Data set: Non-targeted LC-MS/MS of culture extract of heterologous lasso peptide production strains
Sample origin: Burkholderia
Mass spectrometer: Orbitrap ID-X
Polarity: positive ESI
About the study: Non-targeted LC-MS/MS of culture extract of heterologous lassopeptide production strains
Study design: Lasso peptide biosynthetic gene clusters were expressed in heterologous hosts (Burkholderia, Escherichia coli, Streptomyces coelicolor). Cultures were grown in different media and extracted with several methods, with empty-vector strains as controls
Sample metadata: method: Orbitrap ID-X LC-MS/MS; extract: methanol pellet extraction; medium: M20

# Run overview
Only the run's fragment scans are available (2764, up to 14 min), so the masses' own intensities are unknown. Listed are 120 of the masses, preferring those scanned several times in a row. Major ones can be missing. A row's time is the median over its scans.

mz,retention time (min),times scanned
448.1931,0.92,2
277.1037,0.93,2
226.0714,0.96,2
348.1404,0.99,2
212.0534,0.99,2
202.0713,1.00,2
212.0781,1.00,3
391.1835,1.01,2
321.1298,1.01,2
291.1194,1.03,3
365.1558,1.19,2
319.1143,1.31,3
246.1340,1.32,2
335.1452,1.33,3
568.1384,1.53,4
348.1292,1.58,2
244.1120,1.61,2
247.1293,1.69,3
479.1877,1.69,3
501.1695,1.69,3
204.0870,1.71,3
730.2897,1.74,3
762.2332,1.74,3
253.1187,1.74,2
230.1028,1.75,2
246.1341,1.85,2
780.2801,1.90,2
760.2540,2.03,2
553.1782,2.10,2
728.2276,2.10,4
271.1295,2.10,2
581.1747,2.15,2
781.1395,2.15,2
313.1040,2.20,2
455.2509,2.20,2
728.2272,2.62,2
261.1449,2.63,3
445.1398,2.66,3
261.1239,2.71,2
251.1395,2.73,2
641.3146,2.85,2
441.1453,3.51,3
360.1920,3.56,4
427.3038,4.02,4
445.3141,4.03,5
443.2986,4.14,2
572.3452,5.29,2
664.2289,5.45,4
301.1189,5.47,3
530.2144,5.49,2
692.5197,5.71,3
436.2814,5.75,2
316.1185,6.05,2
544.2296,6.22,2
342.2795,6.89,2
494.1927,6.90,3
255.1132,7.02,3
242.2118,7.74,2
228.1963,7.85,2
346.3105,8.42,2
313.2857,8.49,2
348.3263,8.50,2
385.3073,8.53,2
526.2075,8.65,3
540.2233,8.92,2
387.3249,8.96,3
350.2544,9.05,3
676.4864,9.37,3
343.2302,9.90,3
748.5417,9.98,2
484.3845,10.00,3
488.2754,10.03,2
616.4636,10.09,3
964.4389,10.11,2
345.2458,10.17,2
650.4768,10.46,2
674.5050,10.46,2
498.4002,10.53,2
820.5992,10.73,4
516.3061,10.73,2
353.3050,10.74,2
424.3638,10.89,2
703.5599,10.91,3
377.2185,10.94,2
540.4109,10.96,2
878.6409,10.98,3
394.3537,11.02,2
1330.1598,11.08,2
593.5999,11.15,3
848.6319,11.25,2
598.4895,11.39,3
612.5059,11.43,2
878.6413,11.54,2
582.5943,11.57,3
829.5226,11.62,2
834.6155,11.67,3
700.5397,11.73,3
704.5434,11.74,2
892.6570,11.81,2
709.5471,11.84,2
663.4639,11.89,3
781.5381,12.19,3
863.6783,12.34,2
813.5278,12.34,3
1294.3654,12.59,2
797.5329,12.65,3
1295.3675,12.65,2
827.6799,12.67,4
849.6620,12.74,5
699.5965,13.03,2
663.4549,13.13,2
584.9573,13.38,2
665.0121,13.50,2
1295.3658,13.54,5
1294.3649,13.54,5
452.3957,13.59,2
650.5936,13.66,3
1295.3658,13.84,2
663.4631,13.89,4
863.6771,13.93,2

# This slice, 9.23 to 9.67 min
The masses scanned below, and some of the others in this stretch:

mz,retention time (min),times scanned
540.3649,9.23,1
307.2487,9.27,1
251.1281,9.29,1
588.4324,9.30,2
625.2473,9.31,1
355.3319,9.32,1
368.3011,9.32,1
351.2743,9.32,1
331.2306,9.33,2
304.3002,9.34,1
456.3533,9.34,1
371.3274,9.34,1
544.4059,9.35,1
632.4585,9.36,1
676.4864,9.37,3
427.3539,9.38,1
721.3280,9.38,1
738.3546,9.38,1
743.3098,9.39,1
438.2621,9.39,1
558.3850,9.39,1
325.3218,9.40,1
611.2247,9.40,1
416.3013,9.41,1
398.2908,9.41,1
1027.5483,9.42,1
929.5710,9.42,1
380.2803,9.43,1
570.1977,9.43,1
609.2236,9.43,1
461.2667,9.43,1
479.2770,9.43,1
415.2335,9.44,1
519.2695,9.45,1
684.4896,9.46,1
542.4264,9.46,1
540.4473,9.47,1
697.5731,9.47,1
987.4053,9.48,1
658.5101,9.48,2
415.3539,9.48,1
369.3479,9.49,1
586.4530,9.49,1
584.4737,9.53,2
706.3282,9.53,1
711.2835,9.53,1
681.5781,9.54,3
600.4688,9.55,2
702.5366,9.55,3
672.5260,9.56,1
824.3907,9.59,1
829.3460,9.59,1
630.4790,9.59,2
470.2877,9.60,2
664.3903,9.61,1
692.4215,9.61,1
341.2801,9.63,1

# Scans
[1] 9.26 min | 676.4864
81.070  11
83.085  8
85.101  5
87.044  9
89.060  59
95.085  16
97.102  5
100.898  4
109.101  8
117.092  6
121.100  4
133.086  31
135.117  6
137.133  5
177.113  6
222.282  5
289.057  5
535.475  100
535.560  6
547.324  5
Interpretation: Ion formula probably C32H70NO13+. Estimated probability 0.58.
Peaks: m/z 177.113 C8H17O4+; m/z 137.133 C10H17+; m/z 135.117 C10H15+; m/z 133.086 C6H13O3+; m/z 117.092 C6H13O2+; m/z 109.101 C8H13+; m/z 97.102 C7H13+; m/z 95.085 C7H11+; m/z 89.060 C4H9O2+; m/z 87.044 C4H7O2+; m/z 85.101 C6H13+; m/z 83.085 C6H11+; m/z 81.070 C6H9+

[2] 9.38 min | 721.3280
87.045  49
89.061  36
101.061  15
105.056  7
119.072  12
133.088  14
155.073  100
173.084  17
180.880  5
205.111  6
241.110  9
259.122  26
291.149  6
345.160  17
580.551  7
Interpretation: The ion is C33H53O17+. This ion alone may not settle the call. Some main peaks are unassigned, so the spectrum may be mixed.

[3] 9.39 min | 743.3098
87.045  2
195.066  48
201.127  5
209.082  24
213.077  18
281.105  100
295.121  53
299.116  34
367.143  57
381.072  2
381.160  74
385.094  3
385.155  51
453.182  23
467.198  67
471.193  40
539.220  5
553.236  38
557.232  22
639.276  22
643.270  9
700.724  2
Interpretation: The ion is C33H52NaO17+. This ion alone may not settle the call.

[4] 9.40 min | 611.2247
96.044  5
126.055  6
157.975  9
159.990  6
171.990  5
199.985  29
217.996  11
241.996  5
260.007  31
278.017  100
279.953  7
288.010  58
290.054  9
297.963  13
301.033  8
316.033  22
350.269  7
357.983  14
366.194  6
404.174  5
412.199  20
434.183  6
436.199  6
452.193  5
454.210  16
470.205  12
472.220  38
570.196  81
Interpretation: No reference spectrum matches. No confident formula. Neutral losses: C2H8NO4P to 470.205. Fragments with one fitting formula: 126.055 C6H8NO2+, 96.044 C5H6NO+.

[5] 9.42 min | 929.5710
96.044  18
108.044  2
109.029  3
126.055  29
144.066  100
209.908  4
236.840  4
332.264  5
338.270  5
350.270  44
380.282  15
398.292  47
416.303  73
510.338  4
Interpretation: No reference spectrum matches. No confident formula. Fragments with one fitting formula: 144.066 C6H10NO3+, 126.055 C6H8NO2+, 96.044 C5H6NO+.

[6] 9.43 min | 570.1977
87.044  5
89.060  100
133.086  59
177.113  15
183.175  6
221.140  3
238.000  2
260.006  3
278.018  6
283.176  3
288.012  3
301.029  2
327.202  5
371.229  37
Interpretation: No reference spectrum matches. No confident formula. Fragments with one fitting formula: 133.086 C6H13O3+, 89.060 C4H9O2+. Often a marker: 133.086 (polyethylene glycol unit), 89.060 (polyethylene glycol unit); isomers are possible.

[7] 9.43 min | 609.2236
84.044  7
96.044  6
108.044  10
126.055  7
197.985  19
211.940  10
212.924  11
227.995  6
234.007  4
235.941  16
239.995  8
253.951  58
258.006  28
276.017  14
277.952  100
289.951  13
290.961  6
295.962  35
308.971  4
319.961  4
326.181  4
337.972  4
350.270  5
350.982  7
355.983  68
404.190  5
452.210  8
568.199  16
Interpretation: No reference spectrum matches. No confident formula. Fragments with one fitting formula: 96.044 C5H6NO+, 84.044 C4H6NO+.

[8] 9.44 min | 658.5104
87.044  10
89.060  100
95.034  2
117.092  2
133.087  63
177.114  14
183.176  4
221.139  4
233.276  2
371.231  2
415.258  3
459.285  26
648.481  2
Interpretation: The ion is C33H72NO11+. A better scan would help confirm this. Estimated probability 0.91.
Peaks: m/z 133.087 C6H13O3+; m/z 89.060 C4H9O2+; m/z 87.044 C4H7O2+
Candidates for C33H68O11 [M+NH4]+, with the chance of each: CCCCCCCCCCCC(C)OCCOCCOCCOCCOCCOCCOCCOCCOCCOCCO: 17%; C13-Alcohol-10-ethoxylate, CCCCCCCCCCCCCOCCOCCOCCOCCOCCOCCOCCOCCOCCOCCO: 13%; other: 70%

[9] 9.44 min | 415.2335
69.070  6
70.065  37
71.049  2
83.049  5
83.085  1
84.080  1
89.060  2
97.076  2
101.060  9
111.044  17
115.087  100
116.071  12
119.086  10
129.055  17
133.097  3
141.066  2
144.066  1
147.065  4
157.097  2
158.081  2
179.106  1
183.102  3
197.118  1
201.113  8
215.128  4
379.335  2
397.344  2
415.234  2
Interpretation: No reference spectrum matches. No confident formula. Fragments with one fitting formula: 129.055 C6H9O3+, 119.086 C9H11+, 116.071 C5H10NO2+, 115.087 C5H11N2O+, 111.044 C6H7O2+, 101.060 C5H9O2+, 70.065 C4H8N+, 69.070 C5H9+. Often a marker: 70.065 (proline immonium); isomers are possible.

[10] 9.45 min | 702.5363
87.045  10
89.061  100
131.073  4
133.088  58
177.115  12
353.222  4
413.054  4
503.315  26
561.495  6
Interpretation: Ion formula probably C35H76NO12+.

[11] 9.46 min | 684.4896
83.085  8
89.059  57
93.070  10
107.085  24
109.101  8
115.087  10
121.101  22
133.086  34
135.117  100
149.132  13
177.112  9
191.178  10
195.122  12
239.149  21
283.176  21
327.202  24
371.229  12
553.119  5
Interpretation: Ion formula probably C34H70NO12+. Estimated probability 0.70.
Peaks: m/z 371.229 C19H33NO6+•; m/z 327.202 C14H31O8+; m/z 283.176 C12H27O7+; m/z 239.149 C10H23O6+; m/z 195.122 C8H19O5+; m/z 177.112 C8H17O4+; m/z 149.132 C11H17+; m/z 135.117 C10H15+; m/z 133.086 C6H13O3+; m/z 121.101 C9H13+; m/z 109.101 C8H13+; m/z 107.085 C8H11+; m/z 93.070 C7H9+; m/z 89.059 C4H9O2+; m/z 83.085 C6H11+
Candidates for C34H66O12 [M+NH4]+, with the chance of each: CC(C)CC(C)(C#CC(C)(CC(C)C)OCCOCCOCCOCCOCCO)OCCOCCOCCOCCOCCO: 38%; other: 62%

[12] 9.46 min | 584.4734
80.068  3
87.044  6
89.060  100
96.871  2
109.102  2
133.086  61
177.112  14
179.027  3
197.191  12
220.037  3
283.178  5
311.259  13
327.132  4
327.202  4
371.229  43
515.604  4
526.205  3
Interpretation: [M+NH4]+ of C30H62O9; a weak lead is CCCCCCCCCCCCCCOCCOCCOCCOCCOCCOCCOCCOCCO or something close to it. Estimated probability 0.58.
Peaks: m/z 327.202 C14H31O8+; m/z 311.259 C19H35O3+; m/z 197.191 C13H25O+; m/z 177.112 C8H17O4+; m/z 133.086 C6H13O3+; m/z 89.060 C4H9O2+; m/z 87.044 C4H7O2+

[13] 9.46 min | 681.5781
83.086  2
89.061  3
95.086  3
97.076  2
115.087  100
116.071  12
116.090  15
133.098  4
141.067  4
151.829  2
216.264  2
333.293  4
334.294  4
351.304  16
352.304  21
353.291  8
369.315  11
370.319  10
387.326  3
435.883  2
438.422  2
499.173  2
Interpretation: [M+H]+ of C40H76N2O6; a weak lead is CCCCCCCCCCCCCC(CC(=O)NC(CCCN)C(=O)O)OC(=O)CC(O)CCCCCCCC1CC1CCCCCC or something close to it. Estimated probability 0.52. Likely class: Carboxylic acids and derivatives.
Peaks: m/z 369.315 C26H41O+; m/z 351.304 C26H39+; m/z 334.294 C18H40NO4+; m/z 141.067 C6H9N2O2+; m/z 133.098 C5H13N2O2+; m/z 116.071 C5H10NO2+; m/z 115.087 C5H11N2O+
Candidates for C40H76N2O6 [M+H]+, with the chance of each: CCCCCCCCCCCCCC(CC(=O)NC(CCCN)C(=O)O)OC(=O)CC(O)CCCCCCCC1CC1CCCCCC: 16%; CCCCCCCCCCCCCC(CC(=O)NC(CCCN)C(=O)O)OC(=O)C(O)CCCCCCCCC1CC1CCCCCC: 16%; other: 68%

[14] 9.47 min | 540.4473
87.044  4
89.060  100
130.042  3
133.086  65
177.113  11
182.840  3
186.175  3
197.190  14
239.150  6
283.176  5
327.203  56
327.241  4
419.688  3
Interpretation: [M+NH4]+ of C28H58O8; a weak lead is CCCCCCCCCCCCCCOCCOCCOCCOCCOCCOCCOCCO or something close to it. Estimated probability 0.60.
Peaks: m/z 327.203 C14H31O8+; m/z 283.176 C12H27O7+; m/z 239.150 C10H23O6+; m/z 197.190 C13H25O+

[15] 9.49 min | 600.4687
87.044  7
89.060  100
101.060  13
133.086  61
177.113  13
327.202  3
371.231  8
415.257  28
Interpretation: [M+NH4]+ of C30H62O10; probably Polidocanol, CCCCCCCCCCCCOCCOCCOCCOCCOCCOCCOCCOCCOCCO or a near isomer. Estimated probability 0.85. Likely class: Organooxygen compounds.
Peaks: m/z 177.113 C8H17O4+; m/z 133.086 C6H13O3+; m/z 101.060 C5H9O2+; m/z 89.060 C4H9O2+; m/z 87.044 C4H7O2+

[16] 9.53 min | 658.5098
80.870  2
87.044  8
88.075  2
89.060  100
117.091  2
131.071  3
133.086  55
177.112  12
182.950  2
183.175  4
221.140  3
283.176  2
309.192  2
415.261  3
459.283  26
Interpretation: Likely formula C33H68O11 ([M+NH4]+, ion C33H72NO11+). Estimated probability 0.78. Likely class: Organooxygen compounds.
Peaks: m/z 183.175 C12H23O+; m/z 177.112 C8H17O4+; m/z 133.086 C6H13O3+; m/z 89.060 C4H9O2+; m/z 87.044 C4H7O2+
Candidates for C33H68O11 [M+NH4]+, with the chance of each: C13-Alcohol-10-ethoxylate, CCCCCCCCCCCCCOCCOCCOCCOCCOCCOCCOCCOCCOCCOCCO: 23%; CCCCCCCCCCCC(C)OCCOCCOCCOCCOCCOCCOCCOCCOCCOCCO: 20%; CC(C)CCCCCCCCCCOCCOCCOCCOCCOCCOCCOCCOCCOCCOCCO: 5%; other: 52%

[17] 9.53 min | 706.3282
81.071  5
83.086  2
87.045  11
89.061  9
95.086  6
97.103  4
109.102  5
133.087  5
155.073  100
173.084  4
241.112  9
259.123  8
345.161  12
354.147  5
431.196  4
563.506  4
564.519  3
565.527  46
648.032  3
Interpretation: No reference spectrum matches. No confident formula. Fragments with one fitting formula: 95.086 C7H11+, 81.071 C6H9+.

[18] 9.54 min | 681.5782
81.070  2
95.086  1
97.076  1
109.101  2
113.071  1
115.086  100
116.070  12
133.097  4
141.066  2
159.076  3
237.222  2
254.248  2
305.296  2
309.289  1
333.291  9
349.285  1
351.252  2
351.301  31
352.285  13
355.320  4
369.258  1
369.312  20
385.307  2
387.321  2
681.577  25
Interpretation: [M+H]+ of C40H76N2O6; a weak lead is CCCCCCCCCCCCCC(CC(=O)NC(CCCN)C(=O)O)OC(=O)CC(O)CCCCCCCC1CC1CCCCCC or something close to it. Estimated probability 0.52.
Peaks: m/z 681.577 C40H77N2O6+ precursor; m/z 369.312 C21H41N2O3+; m/z 352.285 C21H38NO3+; m/z 351.301 C21H39N2O2+; m/z 333.291 C21H37N2O+; m/z 116.070 C5H10NO2+; m/z 115.086 C5H11N2O+
Candidates for C40H76N2O6 [M+H]+, with the chance of each: CCCCCCCCCCCCCC(CC(=O)NC(CCCN)C(=O)O)OC(=O)CC(O)CCCCCCCC1CC1CCCCCC: 18%; CCCCCCCCCCCCCC(CC(=O)NC(CCCN)C(=O)O)OC(=O)C(O)CCCCCCCCC1CC1CCCCCC: 18%; other: 64%

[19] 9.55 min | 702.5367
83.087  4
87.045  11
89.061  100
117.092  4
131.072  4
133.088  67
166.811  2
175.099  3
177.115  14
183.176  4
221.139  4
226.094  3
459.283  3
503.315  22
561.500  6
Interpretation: Ion formula probably C35H76NO12+.

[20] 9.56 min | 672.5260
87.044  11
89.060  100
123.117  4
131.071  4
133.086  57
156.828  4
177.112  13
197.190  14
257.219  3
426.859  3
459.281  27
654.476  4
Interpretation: Likely formula C34H70O11 ([M+NH4]+, ion C34H74NO11+). Estimated probability 0.91.
Peaks: m/z 459.281 C20H43O11+; m/z 197.190 C13H25O+; m/z 177.112 C8H17O4+; m/z 133.086 C6H13O3+; m/z 131.071 C6H11O3+; m/z 89.060 C4H9O2+; m/z 87.044 C4H7O2+
Candidates for C34H70O11 [M+NH4]+, with the chance of each: CCCCCCCCCCCCCCOCCOCCOCCOCCOCCOCCOCCOCCOCCOCCO: 28%; CCCCCCCCCCCCC(C)OCCOCCOCCOCCOCCOCCOCCOCCOCCOCCO (in silico): 5%; other: 67%

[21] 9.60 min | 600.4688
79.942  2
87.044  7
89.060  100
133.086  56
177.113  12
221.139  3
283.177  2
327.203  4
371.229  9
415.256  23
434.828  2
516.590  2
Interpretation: [M+NH4]+ of C30H62O10; probably Polidocanol, CCCCCCCCCCCCOCCOCCOCCOCCOCCOCCOCCOCCOCCO or a near isomer. Estimated probability 0.86.
Peaks: m/z 177.113 C8H17O4+; m/z 133.086 C6H13O3+; m/z 89.060 C4H9O2+; m/z 87.044 C4H7O2+

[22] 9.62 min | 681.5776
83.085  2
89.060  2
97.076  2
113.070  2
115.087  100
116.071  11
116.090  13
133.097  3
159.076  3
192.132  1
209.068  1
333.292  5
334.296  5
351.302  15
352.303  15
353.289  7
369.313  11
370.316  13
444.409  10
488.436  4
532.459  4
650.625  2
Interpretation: [M+H]+ of C40H76N2O6; a weak lead is CCCCCCCCCCCCCC(CC(=O)NC(CCCN)C(=O)O)OC(=O)CC(O)CCCCCCCC1CC1CCCCCC or something close to it. Estimated probability 0.52.
Peaks: m/z 351.302 C21H39N2O2+; m/z 334.296 C18H40NO4+; m/z 116.071 C5H10NO2+; m/z 115.087 C5H11N2O+
Candidates for C40H76N2O6 [M+H]+, with the chance of each: CCCCCCCCCCCCCC(CC(=O)NC(CCCN)C(=O)O)OC(=O)CC(O)CCCCCCCC1CC1CCCCCC: 16%; CCCCCCCCCCCCCC(CC(=O)NC(CCCN)C(=O)O)OC(=O)C(O)CCCCCCCCC1CC1CCCCCC: 16%; other: 68%

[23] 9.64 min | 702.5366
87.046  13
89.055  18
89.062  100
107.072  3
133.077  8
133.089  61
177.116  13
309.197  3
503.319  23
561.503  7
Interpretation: Ion formula probably C35H76NO12+. Some main peaks are unassigned, so the spectrum may be mixed.

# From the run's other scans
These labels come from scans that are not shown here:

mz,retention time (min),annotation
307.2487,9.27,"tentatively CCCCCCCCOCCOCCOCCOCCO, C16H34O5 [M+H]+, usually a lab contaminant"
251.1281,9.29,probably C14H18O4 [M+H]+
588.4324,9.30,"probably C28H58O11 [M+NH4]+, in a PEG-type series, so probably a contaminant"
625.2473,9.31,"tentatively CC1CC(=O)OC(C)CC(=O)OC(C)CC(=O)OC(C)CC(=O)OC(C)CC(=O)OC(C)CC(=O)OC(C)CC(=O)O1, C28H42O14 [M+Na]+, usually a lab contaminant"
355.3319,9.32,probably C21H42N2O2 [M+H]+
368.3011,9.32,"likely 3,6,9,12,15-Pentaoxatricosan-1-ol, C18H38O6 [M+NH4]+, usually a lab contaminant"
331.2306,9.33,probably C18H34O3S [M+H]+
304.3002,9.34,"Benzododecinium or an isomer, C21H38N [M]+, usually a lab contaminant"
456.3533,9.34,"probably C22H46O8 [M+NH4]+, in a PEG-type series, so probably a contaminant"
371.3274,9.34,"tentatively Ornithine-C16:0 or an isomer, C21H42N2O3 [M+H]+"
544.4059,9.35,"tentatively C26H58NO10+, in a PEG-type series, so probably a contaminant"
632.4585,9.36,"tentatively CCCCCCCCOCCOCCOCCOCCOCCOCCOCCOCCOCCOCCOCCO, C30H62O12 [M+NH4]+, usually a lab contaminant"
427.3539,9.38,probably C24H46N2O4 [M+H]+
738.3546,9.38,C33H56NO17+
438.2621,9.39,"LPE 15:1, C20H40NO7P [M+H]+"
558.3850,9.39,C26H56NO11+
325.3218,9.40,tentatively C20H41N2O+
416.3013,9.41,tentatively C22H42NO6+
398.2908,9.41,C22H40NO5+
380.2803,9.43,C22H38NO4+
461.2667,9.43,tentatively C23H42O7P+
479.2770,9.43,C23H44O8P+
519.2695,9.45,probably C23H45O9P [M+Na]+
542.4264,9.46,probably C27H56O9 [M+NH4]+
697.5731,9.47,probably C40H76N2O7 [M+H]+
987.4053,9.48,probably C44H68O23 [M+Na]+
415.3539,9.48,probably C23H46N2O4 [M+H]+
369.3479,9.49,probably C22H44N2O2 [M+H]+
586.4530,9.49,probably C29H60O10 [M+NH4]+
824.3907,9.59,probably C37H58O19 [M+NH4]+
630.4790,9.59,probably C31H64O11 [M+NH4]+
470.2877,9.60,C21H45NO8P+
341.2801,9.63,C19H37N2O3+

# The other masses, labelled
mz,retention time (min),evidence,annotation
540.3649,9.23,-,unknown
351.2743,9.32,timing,"probably [M+H]+ of the molecule that gives 368.3011 (likely 3,6,9,12,15-Pentaoxatricosan-1-ol), usually a lab contaminant"
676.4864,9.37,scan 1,"tentatively C32H70NO13+, in a PEG-type series, so probably a contaminant"
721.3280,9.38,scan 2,probably C33H53O17+ (the spectrum may be mixed)
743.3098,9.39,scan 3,probably C33H52NaO17+
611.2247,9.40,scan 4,unknown
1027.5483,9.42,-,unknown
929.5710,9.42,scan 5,unknown
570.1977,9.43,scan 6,unknown
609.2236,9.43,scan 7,unknown
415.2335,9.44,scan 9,unknown
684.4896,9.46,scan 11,tentatively C34H70NO12+
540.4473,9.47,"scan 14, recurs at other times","tentatively CCCCCCCCCCCCCCOCCOCCOCCOCCOCCOCCOCCO or an isomer, C28H58O8 [M+NH4]+, usually a lab contaminant (perhaps background, or a peak's tail)"
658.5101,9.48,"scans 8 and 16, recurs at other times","probably C33H68O11 [M+NH4]+ (perhaps background, or a peak's tail)"
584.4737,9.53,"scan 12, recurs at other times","tentatively CCCCCCCCCCCCCCOCCOCCOCCOCCOCCOCCOCCOCCO or an isomer, C30H62O9 [M+NH4]+, usually a lab contaminant (perhaps background, or a peak's tail)"
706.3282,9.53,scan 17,unknown
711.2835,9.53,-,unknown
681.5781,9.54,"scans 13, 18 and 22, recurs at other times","tentatively CCCCCCCCCCCCCC(CC(=O)NC(CCCN)C(=O)O)OC(=O)CC(O)CCCCCCCC1CC1CCCCCC or an isomer, C40H76N2O6 [M+H]+ (perhaps background, or a peak's tail)"
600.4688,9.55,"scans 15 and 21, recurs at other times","likely Polidocanol or an isomer, C30H62O10 [M+NH4]+, usually a lab contaminant (perhaps background, or a peak's tail)"
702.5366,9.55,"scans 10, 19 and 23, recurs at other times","tentatively C35H76NO12+ (perhaps background, or a peak's tail)"
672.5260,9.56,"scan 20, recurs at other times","probably C34H70O11 [M+NH4]+ (perhaps background, or a peak's tail)"
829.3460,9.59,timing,probably [M+Na]+ of the molecule that gives 824.3907 (C37H58O19)
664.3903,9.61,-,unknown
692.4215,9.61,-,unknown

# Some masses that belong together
- At 9.32 min, 2 masses probably come from one molecule, likely 3,6,9,12,15-Pentaoxatricosan-1-ol (C18H38O6), usually a lab contaminant: 368.3011 [M+NH4]+ and 351.2743 [M+H]+.
- At 9.59 min, 2 masses probably come from one molecule, C37H58O19: 824.3907 [M+NH4]+ and 829.3460 [M+Na]+.